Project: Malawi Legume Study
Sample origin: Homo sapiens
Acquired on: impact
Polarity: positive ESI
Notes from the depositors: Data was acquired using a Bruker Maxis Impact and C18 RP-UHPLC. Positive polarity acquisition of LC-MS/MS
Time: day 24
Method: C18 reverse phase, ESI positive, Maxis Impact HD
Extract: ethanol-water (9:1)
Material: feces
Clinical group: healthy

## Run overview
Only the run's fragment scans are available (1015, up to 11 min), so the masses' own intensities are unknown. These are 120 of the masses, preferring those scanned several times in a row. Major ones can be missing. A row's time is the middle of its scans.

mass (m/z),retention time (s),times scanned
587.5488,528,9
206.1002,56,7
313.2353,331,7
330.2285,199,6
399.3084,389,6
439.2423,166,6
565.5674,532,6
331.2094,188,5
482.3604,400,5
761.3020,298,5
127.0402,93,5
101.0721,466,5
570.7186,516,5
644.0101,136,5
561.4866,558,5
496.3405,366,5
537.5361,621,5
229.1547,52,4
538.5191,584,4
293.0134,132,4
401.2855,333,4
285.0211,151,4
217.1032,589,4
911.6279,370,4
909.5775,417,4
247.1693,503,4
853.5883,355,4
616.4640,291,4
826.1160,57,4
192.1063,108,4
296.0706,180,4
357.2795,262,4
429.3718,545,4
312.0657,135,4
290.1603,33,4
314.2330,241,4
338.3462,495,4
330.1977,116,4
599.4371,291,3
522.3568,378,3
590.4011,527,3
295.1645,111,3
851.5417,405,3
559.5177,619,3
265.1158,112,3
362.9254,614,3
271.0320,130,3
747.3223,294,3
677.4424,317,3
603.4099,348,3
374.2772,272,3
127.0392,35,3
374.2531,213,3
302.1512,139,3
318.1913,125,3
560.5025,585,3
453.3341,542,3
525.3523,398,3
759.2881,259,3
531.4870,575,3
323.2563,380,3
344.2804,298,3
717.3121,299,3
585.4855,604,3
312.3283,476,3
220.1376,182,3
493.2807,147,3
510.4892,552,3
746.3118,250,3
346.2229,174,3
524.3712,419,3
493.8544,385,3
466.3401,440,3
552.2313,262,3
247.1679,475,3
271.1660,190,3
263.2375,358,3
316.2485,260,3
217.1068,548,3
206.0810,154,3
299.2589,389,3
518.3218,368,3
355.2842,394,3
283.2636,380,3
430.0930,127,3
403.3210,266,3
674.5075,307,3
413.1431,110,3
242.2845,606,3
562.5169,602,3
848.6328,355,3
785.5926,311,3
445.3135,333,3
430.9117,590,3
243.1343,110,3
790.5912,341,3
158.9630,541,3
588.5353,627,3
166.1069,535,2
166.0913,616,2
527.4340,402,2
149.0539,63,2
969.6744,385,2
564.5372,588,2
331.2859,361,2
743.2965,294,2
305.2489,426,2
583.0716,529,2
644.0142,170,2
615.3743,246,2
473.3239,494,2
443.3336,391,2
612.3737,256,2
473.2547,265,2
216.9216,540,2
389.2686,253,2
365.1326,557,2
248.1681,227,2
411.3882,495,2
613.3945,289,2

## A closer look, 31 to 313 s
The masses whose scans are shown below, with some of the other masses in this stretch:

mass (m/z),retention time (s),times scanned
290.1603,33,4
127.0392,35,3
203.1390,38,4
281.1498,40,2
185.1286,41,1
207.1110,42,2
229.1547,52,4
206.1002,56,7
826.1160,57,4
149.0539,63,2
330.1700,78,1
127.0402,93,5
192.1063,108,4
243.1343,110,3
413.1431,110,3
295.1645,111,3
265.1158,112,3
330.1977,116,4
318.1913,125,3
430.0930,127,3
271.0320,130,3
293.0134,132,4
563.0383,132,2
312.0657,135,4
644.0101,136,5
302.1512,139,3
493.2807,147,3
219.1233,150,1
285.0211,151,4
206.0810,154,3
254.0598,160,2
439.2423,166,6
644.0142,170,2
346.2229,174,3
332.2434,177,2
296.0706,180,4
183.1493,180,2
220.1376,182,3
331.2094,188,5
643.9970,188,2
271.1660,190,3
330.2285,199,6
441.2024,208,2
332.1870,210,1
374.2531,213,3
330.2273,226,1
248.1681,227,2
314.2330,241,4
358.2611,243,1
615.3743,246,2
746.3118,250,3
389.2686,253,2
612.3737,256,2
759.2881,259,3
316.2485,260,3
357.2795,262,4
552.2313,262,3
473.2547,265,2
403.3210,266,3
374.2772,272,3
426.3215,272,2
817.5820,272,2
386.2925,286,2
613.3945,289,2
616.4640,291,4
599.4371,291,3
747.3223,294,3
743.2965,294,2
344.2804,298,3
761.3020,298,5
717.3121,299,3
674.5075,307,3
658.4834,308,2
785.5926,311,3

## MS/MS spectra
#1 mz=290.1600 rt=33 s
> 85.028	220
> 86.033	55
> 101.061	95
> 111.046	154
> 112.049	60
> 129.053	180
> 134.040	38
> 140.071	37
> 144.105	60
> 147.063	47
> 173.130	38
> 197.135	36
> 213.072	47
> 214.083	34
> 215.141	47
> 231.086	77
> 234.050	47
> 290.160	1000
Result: C13H24NO6+; most likely C13H23NO6 as [M+H]+. No structure assigned.

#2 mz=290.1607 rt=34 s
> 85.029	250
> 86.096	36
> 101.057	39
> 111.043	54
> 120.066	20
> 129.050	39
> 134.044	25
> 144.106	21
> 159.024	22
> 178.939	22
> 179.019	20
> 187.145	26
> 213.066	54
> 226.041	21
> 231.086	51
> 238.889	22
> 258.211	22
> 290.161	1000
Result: C13H24NO6+; most likely C13H23NO6 as [M+H]+. No structure assigned. Class: Fatty Acyls.
Annotated peaks: m/z 290.161 C13H24NO6+ precursor | m/z 231.086 C10H15O6+ | m/z 134.044 C4H8NO4+ | m/z 120.066 C4H10NO3+ | m/z 86.096 C5H12N+ | m/z 85.029 C4H5O2+

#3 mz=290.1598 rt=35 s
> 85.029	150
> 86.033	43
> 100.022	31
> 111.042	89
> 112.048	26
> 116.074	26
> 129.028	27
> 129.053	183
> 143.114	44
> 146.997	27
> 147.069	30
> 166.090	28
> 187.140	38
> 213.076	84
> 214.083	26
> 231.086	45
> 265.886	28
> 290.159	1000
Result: [M+H]+ of CAR 6:1;O2, C13H23NO6 (rule-based lipid annotation). Only the carbons, unsaturation and extra oxygens of the chain are known.
Annotated peaks: m/z 290.159 C13H24NO6+ precursor | m/z 231.086 C10H15O6+ | m/z 213.076 C10H13O5+ | m/z 129.053 C6H9O3+ | m/z 85.029 C4H5O2+

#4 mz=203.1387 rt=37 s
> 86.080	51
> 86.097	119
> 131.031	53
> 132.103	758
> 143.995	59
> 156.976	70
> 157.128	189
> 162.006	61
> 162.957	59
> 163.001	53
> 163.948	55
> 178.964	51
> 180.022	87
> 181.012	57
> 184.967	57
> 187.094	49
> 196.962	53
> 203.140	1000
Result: C9H19N2O3+; most likely C9H18N2O3 as [M+H]+. No structure assigned.
Annotated peaks: m/z 203.140 C9H19N2O3+ precursor | m/z 132.103 C6H14NO2+ | m/z 86.097 C5H12N+
Chance of each structure for C9H18N2O3 [M+H]+: Ala-Leu, CC(C)CC(NC(=O)C(C)N)C(=O)O, p=0.36 | Ala-Ile, CCC(C)C(NC(=O)C(C)N)C(=O)O, p=0.16 | H-Beta-Ala-Leu-OH, CC(C)CC(NC(=O)CCN)C(=O)O, p=0.03 | something else, p=0.45

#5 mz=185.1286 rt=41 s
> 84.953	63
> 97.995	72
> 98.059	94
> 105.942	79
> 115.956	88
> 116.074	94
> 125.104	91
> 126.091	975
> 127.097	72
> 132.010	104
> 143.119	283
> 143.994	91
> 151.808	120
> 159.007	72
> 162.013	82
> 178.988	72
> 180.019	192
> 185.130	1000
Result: C9H17N2O2+; most likely C9H16N2O2 as [M+H]+. No structure assigned.
Annotated peaks: m/z 185.130 C9H17N2O2+ precursor | m/z 143.119 C7H15N2O+ | m/z 126.091 C7H12NO+ | m/z 98.059 C5H8NO+
Chance of each structure for C9H16N2O2 [M+H]+: N-[3-(2-oxopyrrolidin-1-yl)propyl]acetamide, CC(=O)NCCCN1CCCC1=O, p=0.39 | something else, p=0.61

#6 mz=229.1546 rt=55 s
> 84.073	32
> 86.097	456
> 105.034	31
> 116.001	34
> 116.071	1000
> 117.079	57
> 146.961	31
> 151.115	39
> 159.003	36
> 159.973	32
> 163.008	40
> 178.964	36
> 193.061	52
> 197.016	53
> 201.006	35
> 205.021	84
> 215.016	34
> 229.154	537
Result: C11H21N2O3+; most likely C11H20N2O3 as [M+H]+. No structure assigned. Class: Carboxylic acids and derivatives.
Annotated peaks: m/z 229.154 C11H21N2O3+ precursor | m/z 116.071 C5H10NO2+ | m/z 86.097 C5H12N+
Chance of each structure for C11H20N2O3 [M+H]+: H-Ile-Pro-OH, CCC(C)C(N)C(=O)N1CCCC1C(=O)O, p=0.20 | Leucylproline, CC(C)CC(N)C(=O)N1CCCC1C(=O)O, p=0.07 | something else, p=0.73

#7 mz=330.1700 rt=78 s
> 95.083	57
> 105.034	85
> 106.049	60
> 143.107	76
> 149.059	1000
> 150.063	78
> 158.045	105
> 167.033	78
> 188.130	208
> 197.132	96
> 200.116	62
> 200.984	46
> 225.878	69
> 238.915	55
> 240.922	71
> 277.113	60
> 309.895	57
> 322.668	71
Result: Composition C19H24NO4+; not identified further.
Annotated peaks: m/z 197.132 C15H17+ | m/z 158.045 C6H8NO4+ | m/z 149.059 C9H9O2+ | m/z 143.107 C8H15O2+ | m/z 106.049 C3H8NO3+ | m/z 105.034 C7H5O+

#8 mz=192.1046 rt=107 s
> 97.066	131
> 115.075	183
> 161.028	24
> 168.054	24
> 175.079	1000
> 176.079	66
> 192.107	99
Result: Composition C8H18NO2S+; not identified further.
Annotated peaks: m/z 192.107 C8H18NO2S+ precursor | m/z 175.079 C8H15O2S+ | m/z 115.075 C6H11O2+ | m/z 97.066 C6H9O+

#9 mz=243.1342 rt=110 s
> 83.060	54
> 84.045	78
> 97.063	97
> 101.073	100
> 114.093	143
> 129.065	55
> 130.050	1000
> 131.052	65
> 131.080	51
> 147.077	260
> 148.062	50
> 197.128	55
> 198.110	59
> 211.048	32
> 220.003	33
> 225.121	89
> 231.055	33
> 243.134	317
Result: C11H19N2O4+; most likely C11H18N2O4 as [M+H]+. No structure assigned. Class: Carboxylic acids and derivatives.
Annotated peaks: m/z 243.134 C11H19N2O4+ precursor | m/z 197.128 C10H17N2O2+ | m/z 147.077 C5H11N2O3+ | m/z 130.050 C5H8NO3+ | m/z 129.065 C5H9N2O2+ | m/z 84.045 C4H6NO+ | m/z 83.060 C4H7N2+

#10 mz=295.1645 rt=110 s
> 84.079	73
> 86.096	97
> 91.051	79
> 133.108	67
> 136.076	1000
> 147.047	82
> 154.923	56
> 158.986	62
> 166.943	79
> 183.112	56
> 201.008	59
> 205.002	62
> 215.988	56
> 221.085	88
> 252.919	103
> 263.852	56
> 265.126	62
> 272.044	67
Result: C15H23N2O4+; most likely C15H22N2O4 as [M+H]+. No structure assigned. Class: Carboxylic acids and derivatives.
Annotated peaks: m/z 183.112 C9H15N2O2+ | m/z 136.076 C8H10NO+ | m/z 91.051 C2H7N2O2+ | m/z 86.096 C5H12N+

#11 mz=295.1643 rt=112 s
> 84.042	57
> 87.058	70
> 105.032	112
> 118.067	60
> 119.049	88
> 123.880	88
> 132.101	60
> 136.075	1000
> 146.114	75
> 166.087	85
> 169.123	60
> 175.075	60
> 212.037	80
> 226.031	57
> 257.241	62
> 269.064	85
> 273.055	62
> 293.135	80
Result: C15H23N2O4+; most likely C15H22N2O4 as [M+H]+. No structure assigned. Class: Carboxylic acids and derivatives.
Annotated peaks: m/z 175.075 C11H11O2+ | m/z 169.123 C10H17O2+ | m/z 166.087 C9H12NO2+ | m/z 136.075 C8H10NO+ | m/z 132.101 C6H14NO2+ | m/z 119.049 C8H7O+

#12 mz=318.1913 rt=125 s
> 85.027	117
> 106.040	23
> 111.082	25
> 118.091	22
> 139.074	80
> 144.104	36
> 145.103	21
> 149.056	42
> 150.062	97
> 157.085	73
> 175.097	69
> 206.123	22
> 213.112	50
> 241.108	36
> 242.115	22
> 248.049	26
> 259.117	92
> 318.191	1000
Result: [M+H]+ of CAR 8:1;O2, C15H27NO6 (rule-based lipid annotation). The places of the oxygens and of any double bond are not determined.
Annotated peaks: m/z 318.191 C15H28NO6+ precursor | m/z 259.117 C12H19O6+ | m/z 241.108 C12H17O5+ | m/z 213.112 C11H17O4+ | m/z 175.097 C8H15O4+ | m/z 157.085 C8H13O3+ | m/z 139.074 C8H11O2+ | m/z 85.027 C4H5O2+

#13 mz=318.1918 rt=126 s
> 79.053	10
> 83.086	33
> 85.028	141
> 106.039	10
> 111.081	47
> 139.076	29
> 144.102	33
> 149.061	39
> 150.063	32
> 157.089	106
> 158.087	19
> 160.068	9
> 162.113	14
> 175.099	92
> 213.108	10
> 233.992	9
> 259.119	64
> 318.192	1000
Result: Fragments are those of a acylcarnitine. Mass fits CAR 8:1;O2, C15H27NO6, as [M+H]+.
Annotated peaks: m/z 318.192 C15H28NO6+ precursor | m/z 259.119 C12H19O6+ | m/z 162.113 C7H16NO3+ | m/z 149.061 C9H9O2+ | m/z 144.102 C7H14NO2+ | m/z 139.076 C8H11O2+ | m/z 111.081 C7H11O+ | m/z 85.028 C4H5O2+ | m/z 83.086 C6H11+

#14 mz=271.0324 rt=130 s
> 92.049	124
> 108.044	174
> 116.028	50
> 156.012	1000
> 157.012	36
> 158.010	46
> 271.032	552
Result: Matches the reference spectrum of sulfamethizole. Formula C9H10N4O2S2, ion [M+H]+, structure N(c1nnc(C)s1)S(=O)(=O)c1ccc(N)cc1. Compound class: Benzenoids / Benzene and substituted derivatives.
Annotated peaks: m/z 271.032 C9H11N4O2S2+ precursor | m/z 158.010 C6H8NS2+ | m/z 156.012 C6H6NO2S+ from *S(=O)(=O)c1ccc(N)cc1 | m/z 116.028 C3H6N3S+ | m/z 108.044 C6H6NO+ | m/z 92.049 C6H6N+ from *c1ccc(N)cc1

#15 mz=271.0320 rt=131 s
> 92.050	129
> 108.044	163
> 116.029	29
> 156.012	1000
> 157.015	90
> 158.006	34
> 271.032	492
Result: Level 2: sulfamethizole | C9H10N4O2S2 | [M+H]+ | c1(NS(=O)(=O)c2ccc(N)cc2)nnc(C)s1. Class: Benzene and substituted derivatives.
Annotated peaks: m/z 271.032 C9H11N4O2S2+ precursor | m/z 156.012 C6H6NO2S+ from *S(=O)(=O)c1ccc(N)cc1 | m/z 108.044 C6H6NO+ | m/z 92.050 C6H6N+ from *c1ccc(N)cc1

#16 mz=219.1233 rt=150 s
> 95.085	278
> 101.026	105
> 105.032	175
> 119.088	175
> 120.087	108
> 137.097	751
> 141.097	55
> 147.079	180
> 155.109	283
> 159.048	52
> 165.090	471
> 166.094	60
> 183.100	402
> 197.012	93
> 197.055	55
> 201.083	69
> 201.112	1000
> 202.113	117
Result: C10H19O5+; most likely C10H18O5 as [M+H]+. No structure assigned.
Annotated peaks: m/z 201.112 C10H17O4+ | m/z 165.090 C10H13O2+ | m/z 147.079 C10H11O+ | m/z 137.097 C9H13O+ | m/z 105.032 C7H5O+ | m/z 95.085 C7H11+

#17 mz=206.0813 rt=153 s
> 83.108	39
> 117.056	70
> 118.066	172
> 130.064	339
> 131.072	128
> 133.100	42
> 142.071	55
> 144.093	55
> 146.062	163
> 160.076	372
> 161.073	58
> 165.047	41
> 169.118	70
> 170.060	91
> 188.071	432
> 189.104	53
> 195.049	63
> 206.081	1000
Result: Level 3: C11H11NO3 | [M+H]+ | Indolelactic acid or isomer | O=C(O)C(O)Cc1c[nH]c2ccccc12. Compound class: Organoheterocyclic compounds / Indoles and derivatives.
Annotated peaks: m/z 206.081 C11H12NO3+ precursor | m/z 188.071 C11H10NO2+ | m/z 170.060 C11H8NO+ | m/z 160.076 C10H10NO+ | m/z 118.066 C8H8N+

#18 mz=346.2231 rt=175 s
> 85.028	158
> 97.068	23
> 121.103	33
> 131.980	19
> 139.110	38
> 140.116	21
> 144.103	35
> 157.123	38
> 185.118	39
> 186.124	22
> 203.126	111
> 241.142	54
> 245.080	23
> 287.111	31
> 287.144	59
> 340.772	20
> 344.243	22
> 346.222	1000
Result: Lipid: CAR 10:1;O2 (C17H31NO6, [M+H]+).
Annotated peaks: m/z 346.222 C17H32NO6+ precursor | m/z 241.142 C13H21O4+ | m/z 203.126 C10H19O4+ | m/z 185.118 C10H17O3+ | m/z 157.123 C9H17O2+ | m/z 144.103 C7H14NO2+ | m/z 85.028 C4H5O2+

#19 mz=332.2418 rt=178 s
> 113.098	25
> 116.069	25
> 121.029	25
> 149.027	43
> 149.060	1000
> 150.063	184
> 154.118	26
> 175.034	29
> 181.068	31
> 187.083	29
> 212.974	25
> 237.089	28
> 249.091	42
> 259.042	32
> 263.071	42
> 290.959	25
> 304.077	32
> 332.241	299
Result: Ranked ion formulas (unconfirmed): C17H34NO5+ 0.11. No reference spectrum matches.

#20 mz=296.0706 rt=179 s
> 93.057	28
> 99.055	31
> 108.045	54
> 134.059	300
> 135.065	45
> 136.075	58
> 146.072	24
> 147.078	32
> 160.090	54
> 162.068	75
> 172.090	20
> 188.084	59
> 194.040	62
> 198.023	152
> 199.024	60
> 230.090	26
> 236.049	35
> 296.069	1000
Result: Formula C12H13N3O4S, ion [M+H]+. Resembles Acetyl-sulfamethoxazole (CC(=O)Nc1ccc(S(=O)(=O)Nc2cc(C)on2)cc1) but not peak for peak; possibly an isomer.
Annotated peaks: m/z 296.069 C12H14N3O4S+ precursor | m/z 236.049 C10H10N3O2S+ | m/z 198.023 C8H8NO3S+ | m/z 146.072 C8H8N3+ | m/z 136.075 C8H10NO+ | m/z 134.059 C8H8NO+ | m/z 108.045 C6H6NO+ | m/z 99.055 C4H7N2O+

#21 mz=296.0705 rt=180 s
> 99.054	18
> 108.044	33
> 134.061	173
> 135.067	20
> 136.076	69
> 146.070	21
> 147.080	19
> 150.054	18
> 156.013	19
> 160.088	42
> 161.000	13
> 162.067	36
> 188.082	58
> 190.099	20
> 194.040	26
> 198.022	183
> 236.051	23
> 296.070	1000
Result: Acetyl-sulfamethoxazole, C12H13N3O4S, [M+H]+, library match (level 2). SMILES c1(S(=O)(=O)Nc2cc(C)on2)ccc(NC(C)=O)cc1.
Annotated peaks: m/z 296.070 C12H14N3O4S+ precursor | m/z 198.022 C8H8NO3S+ from *S(=O)(=O)c1ccc(NC(C)=O)cc1 | m/z 188.082 C10H10N3O+ | m/z 161.000 C4H5N2O3S+ from *S(=O)(=O)Nc1cc(C)on1 | m/z 160.088 C9H10N3+ | m/z 150.054 C8H8NO2+ | m/z 147.080 C10H11O+ | m/z 146.070 C8H8N3+ | m/z 136.076 C8H10NO+ from *c1ccc(NC(C)=O)cc1 | m/z 134.061 C8H8NO+ from *c1ccc(NC(C)=O)cc1 | m/z 108.044 C6H6NO+ | m/z 99.054 C4H7N2O+ from *Nc1cc(C)on1

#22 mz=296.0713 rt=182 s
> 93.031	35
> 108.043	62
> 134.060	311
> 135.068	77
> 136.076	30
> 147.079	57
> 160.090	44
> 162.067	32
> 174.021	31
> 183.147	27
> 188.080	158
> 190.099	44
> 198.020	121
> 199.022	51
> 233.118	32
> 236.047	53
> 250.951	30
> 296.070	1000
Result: C12H13N3O4S, seen as [M+H]+; assigned to Acetyl-sulfamethoxazole, CC(=O)Nc1ccc(S(=O)(=O)Nc2cc(C)on2)cc1.
Annotated peaks: m/z 296.070 C12H14N3O4S+ precursor | m/z 236.047 C10H10N3O2S+ | m/z 190.099 C10H12N3O+ | m/z 174.021 C6H8NO3S+ | m/z 162.067 C8H8N3O+ | m/z 136.076 C8H10NO+ from *c1ccc(NC(C)=O)cc1 | m/z 134.060 C8H8NO+ from *c1ccc(NC(C)=O)cc1
Chance of each structure for C12H13N3O4S [M+H]+: Acetyl-sulfamethoxazole, CC(=O)Nc1ccc(S(=O)(=O)Nc2cc(C)on2)cc1, p=1.00 | something else, p=0.00

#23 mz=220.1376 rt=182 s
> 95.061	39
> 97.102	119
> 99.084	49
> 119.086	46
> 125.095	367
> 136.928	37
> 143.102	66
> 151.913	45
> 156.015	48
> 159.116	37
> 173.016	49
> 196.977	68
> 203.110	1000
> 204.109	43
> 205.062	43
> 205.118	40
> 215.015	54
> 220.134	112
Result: Best ion formula, uncertain: C10H22NO2S+. This scan alone may not settle the call.
Annotated peaks: m/z 220.134 C10H22NO2S+ precursor | m/z 203.110 C10H19O2S+ | m/z 119.086 C9H11+ | m/z 97.102 C7H13+

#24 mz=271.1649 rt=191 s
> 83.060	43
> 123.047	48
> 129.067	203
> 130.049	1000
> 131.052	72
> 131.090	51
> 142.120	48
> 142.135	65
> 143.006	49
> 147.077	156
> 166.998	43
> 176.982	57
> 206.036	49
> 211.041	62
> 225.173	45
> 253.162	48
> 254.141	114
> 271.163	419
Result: C13H23N2O4+; most likely C13H22N2O4 as [M+H]+. No structure assigned. Class: Carboxylic acids and derivatives.
Annotated peaks: m/z 271.163 C13H23N2O4+ precursor | m/z 254.141 C13H20NO4+ | m/z 147.077 C5H11N2O3+ | m/z 130.049 C5H8NO3+ | m/z 129.067 C5H9N2O2+ | m/z 83.060 C4H7N2+

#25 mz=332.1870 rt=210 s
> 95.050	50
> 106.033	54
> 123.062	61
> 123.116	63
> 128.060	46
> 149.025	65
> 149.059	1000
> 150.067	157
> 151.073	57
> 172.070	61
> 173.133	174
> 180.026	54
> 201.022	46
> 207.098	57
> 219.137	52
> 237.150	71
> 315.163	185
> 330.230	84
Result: Best ion formula, uncertain: C19H26NO4+.
Annotated peaks: m/z 237.150 C14H21O3+ | m/z 219.137 C14H19O2+ | m/z 173.133 C13H17+ | m/z 149.059 C9H9O2+ | m/z 123.116 C9H15+ | m/z 95.050 C6H7O+

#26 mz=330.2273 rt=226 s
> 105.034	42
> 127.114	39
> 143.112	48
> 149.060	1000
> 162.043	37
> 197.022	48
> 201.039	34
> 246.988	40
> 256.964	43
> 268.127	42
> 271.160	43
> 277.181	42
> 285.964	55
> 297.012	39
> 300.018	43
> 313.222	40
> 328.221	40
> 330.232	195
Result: Best ion formula, uncertain: C17H32NO5+.
Annotated peaks: m/z 277.181 C17H25O3+ | m/z 149.060 C9H9O2+ | m/z 105.034 C7H5O+

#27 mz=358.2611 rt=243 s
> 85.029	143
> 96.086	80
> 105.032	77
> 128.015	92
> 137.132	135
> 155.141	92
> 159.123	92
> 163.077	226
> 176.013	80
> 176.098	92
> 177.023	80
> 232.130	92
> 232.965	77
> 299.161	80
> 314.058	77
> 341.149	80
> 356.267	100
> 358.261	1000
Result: [M+H]+ of CAR 12:1;O, C19H35NO5 (rule-based lipid annotation).
Annotated peaks: m/z 358.261 C19H36NO5+ precursor | m/z 163.077 C10H11O2+ | m/z 137.132 C10H17+ | m/z 105.032 C7H5O+ | m/z 85.029 C4H5O2+

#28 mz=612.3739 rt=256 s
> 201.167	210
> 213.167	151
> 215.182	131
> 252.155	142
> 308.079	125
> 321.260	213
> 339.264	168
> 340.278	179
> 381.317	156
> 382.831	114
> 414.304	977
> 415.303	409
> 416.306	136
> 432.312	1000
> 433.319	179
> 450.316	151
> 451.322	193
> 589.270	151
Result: Composition C32H54NO10+; not identified further.
Annotated peaks: m/z 451.322 C30H43O3+ | m/z 432.312 C26H42NO4+ | m/z 381.317 C27H41O+ | m/z 321.260 C24H33+ | m/z 308.079 C14H14NO7+

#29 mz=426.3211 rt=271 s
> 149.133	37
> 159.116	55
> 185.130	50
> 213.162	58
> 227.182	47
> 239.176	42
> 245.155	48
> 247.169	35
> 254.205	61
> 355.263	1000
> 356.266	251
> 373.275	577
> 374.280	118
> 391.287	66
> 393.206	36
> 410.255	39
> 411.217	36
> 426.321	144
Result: cholic acid, CC(CCC(=O)O)C1CCC2C3C(O)CC4CC(O)CCC4(C)C3CC(O)C12C or a close isomer (C24H40O5, [M+NH4]+). Class: Steroids and steroid derivatives.
Annotated peaks: m/z 426.321 C24H44NO5+ precursor | m/z 391.287 C24H39O4+ | m/z 373.275 C24H37O3+ | m/z 355.263 C24H35O2+ | m/z 213.162 C16H21+ | m/z 159.116 C12H15+
Chance of each structure for C24H40O5 [M+NH4]+: cholic acid, CC(CCC(=O)O)C1CCC2C3C(O)CC4CC(O)CCC4(C)C3CC(O)C12C, p=0.43 | Muricholic acid, CC(CCC(=O)O)C1CCC2C3C(O)C(O)C4CC(O)CCC4(C)C3CCC12C, p=0.10 | CC(CCC(=O)O)C1C(O)CC2C3C(O)CC4CCCCC4(C)C3CC(O)C21C, p=0.07 | CC(CCC(=O)O)C1CC(O)C2C3CCC4CC(O)CCC4(C)C3C(O)CC12C, p=0.05 | 1,3,12-Trihydroxycholan-24-oic acid, CC(CCC(=O)O)C1CCC2C3CCC4CC(O)CC(O)C4(C)C3CC(O)C12C, p=0.04 | something else, p=0.31

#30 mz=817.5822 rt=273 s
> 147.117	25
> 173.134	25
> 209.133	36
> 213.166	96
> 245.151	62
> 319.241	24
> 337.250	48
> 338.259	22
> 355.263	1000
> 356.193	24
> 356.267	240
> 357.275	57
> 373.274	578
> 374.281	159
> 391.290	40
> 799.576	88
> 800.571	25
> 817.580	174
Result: Appears at about the same time as scan 29, and the two masses fit one molecule, C24H40O5, as [M+NH4]+ there and [2M+H]+ here. The ion is then C48H81O10+.
Annotated peaks: m/z 817.580 C48H81O10+ precursor | m/z 799.576 C48H79O9+ | m/z 373.274 C24H37O3+ | m/z 355.263 C24H35O2+ | m/z 337.250 C24H33O+ | m/z 213.166 C16H21+

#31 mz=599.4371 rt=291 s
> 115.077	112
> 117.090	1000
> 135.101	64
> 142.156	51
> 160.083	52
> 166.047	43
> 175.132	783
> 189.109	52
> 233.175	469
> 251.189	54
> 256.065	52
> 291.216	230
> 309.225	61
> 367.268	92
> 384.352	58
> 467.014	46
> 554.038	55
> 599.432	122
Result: PPG (10), CC(O)COC(C)COC(C)COC(C)COC(C)COC(C)COC(C)COC(C)COC(C)COC(C)CO or a close isomer (C30H62O11, [M+H]+). Class: Organooxygen compounds.
Annotated peaks: m/z 599.432 C30H63O11+ precursor | m/z 367.268 C18H39O7+ | m/z 309.225 C15H33O6+ | m/z 291.216 C15H31O5+ | m/z 233.175 C12H25O4+ | m/z 175.132 C9H19O3+ | m/z 135.101 C6H15O3+ | m/z 117.090 C6H13O2+
Chance of each structure for C30H62O11 [M+H]+: PPG (10), CC(O)COC(C)COC(C)COC(C)COC(C)COC(C)COC(C)COC(C)COC(C)COC(C)CO, p=0.42 | CC(O)COC(C)COC(C)COC(C)COC(C)COCC(C)OCC(C)OCC(C)OCC(C)OCC(C)O, p=0.13 | something else, p=0.45

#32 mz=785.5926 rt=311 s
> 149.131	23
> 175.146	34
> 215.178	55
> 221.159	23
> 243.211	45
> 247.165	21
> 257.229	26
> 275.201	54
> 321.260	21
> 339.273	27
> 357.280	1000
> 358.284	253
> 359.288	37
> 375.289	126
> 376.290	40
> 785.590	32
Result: Composition C48H81O8+; not identified further. Class: Steroids and steroid derivatives.
Annotated peaks: m/z 785.590 C48H81O8+ precursor | m/z 375.289 C24H39O3+ | m/z 357.280 C24H37O2+ | m/z 275.201 C18H27O2+ | m/z 243.211 C18H27+

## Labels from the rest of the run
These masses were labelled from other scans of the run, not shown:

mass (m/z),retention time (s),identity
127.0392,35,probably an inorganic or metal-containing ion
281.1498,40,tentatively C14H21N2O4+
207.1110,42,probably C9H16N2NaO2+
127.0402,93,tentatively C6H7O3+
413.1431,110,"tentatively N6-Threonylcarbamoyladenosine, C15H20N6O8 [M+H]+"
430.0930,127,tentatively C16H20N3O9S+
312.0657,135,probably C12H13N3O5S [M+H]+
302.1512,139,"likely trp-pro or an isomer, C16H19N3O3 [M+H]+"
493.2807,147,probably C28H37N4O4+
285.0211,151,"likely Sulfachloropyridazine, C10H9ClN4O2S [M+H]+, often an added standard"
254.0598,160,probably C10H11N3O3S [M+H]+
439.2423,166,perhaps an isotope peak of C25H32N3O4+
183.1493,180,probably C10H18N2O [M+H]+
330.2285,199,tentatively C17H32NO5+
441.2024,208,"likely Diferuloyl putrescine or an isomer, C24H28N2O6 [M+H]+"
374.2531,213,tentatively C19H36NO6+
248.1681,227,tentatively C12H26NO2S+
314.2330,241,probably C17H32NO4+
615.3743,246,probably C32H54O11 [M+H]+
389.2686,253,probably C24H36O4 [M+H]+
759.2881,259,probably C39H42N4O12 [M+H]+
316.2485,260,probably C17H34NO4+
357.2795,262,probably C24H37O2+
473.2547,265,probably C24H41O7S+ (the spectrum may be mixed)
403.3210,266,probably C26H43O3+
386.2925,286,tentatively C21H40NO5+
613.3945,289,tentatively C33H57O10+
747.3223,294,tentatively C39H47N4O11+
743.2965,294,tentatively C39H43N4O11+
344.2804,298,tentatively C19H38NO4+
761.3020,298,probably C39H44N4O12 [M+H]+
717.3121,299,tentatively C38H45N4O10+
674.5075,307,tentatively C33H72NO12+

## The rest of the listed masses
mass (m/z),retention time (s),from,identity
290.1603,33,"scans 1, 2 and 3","CAR 6:1;O2, C13H23NO6 [M+H]+"
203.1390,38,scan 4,probably C9H18N2O3 [M+H]+
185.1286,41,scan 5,probably C9H16N2O2 [M+H]+
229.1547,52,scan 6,probably C11H20N2O3 [M+H]+
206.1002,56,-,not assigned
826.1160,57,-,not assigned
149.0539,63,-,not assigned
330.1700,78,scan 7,C19H24NO4+
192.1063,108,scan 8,C8H18NO2S+
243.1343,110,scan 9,probably C11H18N2O4 [M+H]+
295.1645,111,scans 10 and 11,probably C15H22N2O4 [M+H]+
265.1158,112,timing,probably [M+Na]+ of the molecule that gives 243.1343 (C11H18N2O4)
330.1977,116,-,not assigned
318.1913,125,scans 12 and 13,"CAR 8:1;O2, C15H27NO6 [M+H]+"
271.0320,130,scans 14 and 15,"putatively sulfamethizole, C9H10N4O2S2 [M+H]+, often an added standard"
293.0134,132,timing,"probably [M+Na]+ of the molecule that gives 271.0320 (putatively sulfamethizole), often an added standard"
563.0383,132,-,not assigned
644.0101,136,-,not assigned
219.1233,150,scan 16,probably C10H18O5 [M+H]+
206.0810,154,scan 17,"tentatively Indolelactic acid or an isomer, C11H11NO3 [M+H]+"
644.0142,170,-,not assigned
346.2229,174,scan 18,"CAR 10:1;O2, C17H31NO6 [M+H]+"
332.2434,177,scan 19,not assigned
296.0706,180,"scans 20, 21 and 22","putatively Acetyl-sulfamethoxazole, C12H13N3O4S [M+H]+"
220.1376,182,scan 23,tentatively C10H22NO2S+
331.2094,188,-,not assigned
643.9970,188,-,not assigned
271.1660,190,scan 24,probably C13H22N2O4 [M+H]+
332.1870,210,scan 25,tentatively C19H26NO4+
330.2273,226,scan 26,tentatively C17H32NO5+
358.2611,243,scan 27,"CAR 12:1;O, C19H35NO5 [M+H]+"
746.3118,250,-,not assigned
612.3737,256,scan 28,C32H54NO10+
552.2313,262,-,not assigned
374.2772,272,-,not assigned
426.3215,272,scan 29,"cholic acid or an isomer, C24H40O5 [M+NH4]+"
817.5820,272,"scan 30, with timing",probably [2M+H]+ of the molecule that gives 426.3215 (cholic acid or an isomer)
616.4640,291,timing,"probably [M+NH4]+ of the molecule that gives 599.4371 (PPG (10) or an isomer), usually a lab contaminant"
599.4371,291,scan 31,"PPG (10) or an isomer, C30H62O11 [M+H]+, usually a lab contaminant"
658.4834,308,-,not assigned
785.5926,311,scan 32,C48H81O8+

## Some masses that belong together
- At 110 s, 2 masses probably come from one molecule, C11H18N2O4: 243.1343 [M+H]+ and 265.1158 [M+Na]+.
- At 130 s, 2 masses probably come from one molecule, putatively sulfamethizole (C9H10N4O2S2), often an added standard: 271.0320 [M+H]+ and 293.0134 [M+Na]+.
- At 272 s, 2 masses probably come from one molecule, cholic acid or an isomer (C24H40O5): 426.3215 [M+NH4]+ and 817.5820 [2M+H]+.
- At 291 s, 2 masses probably come from one molecule, PPG (10) or an isomer (C30H62O11), usually a lab contaminant: 599.4371 [M+H]+ and 616.4640 [M+NH4]+.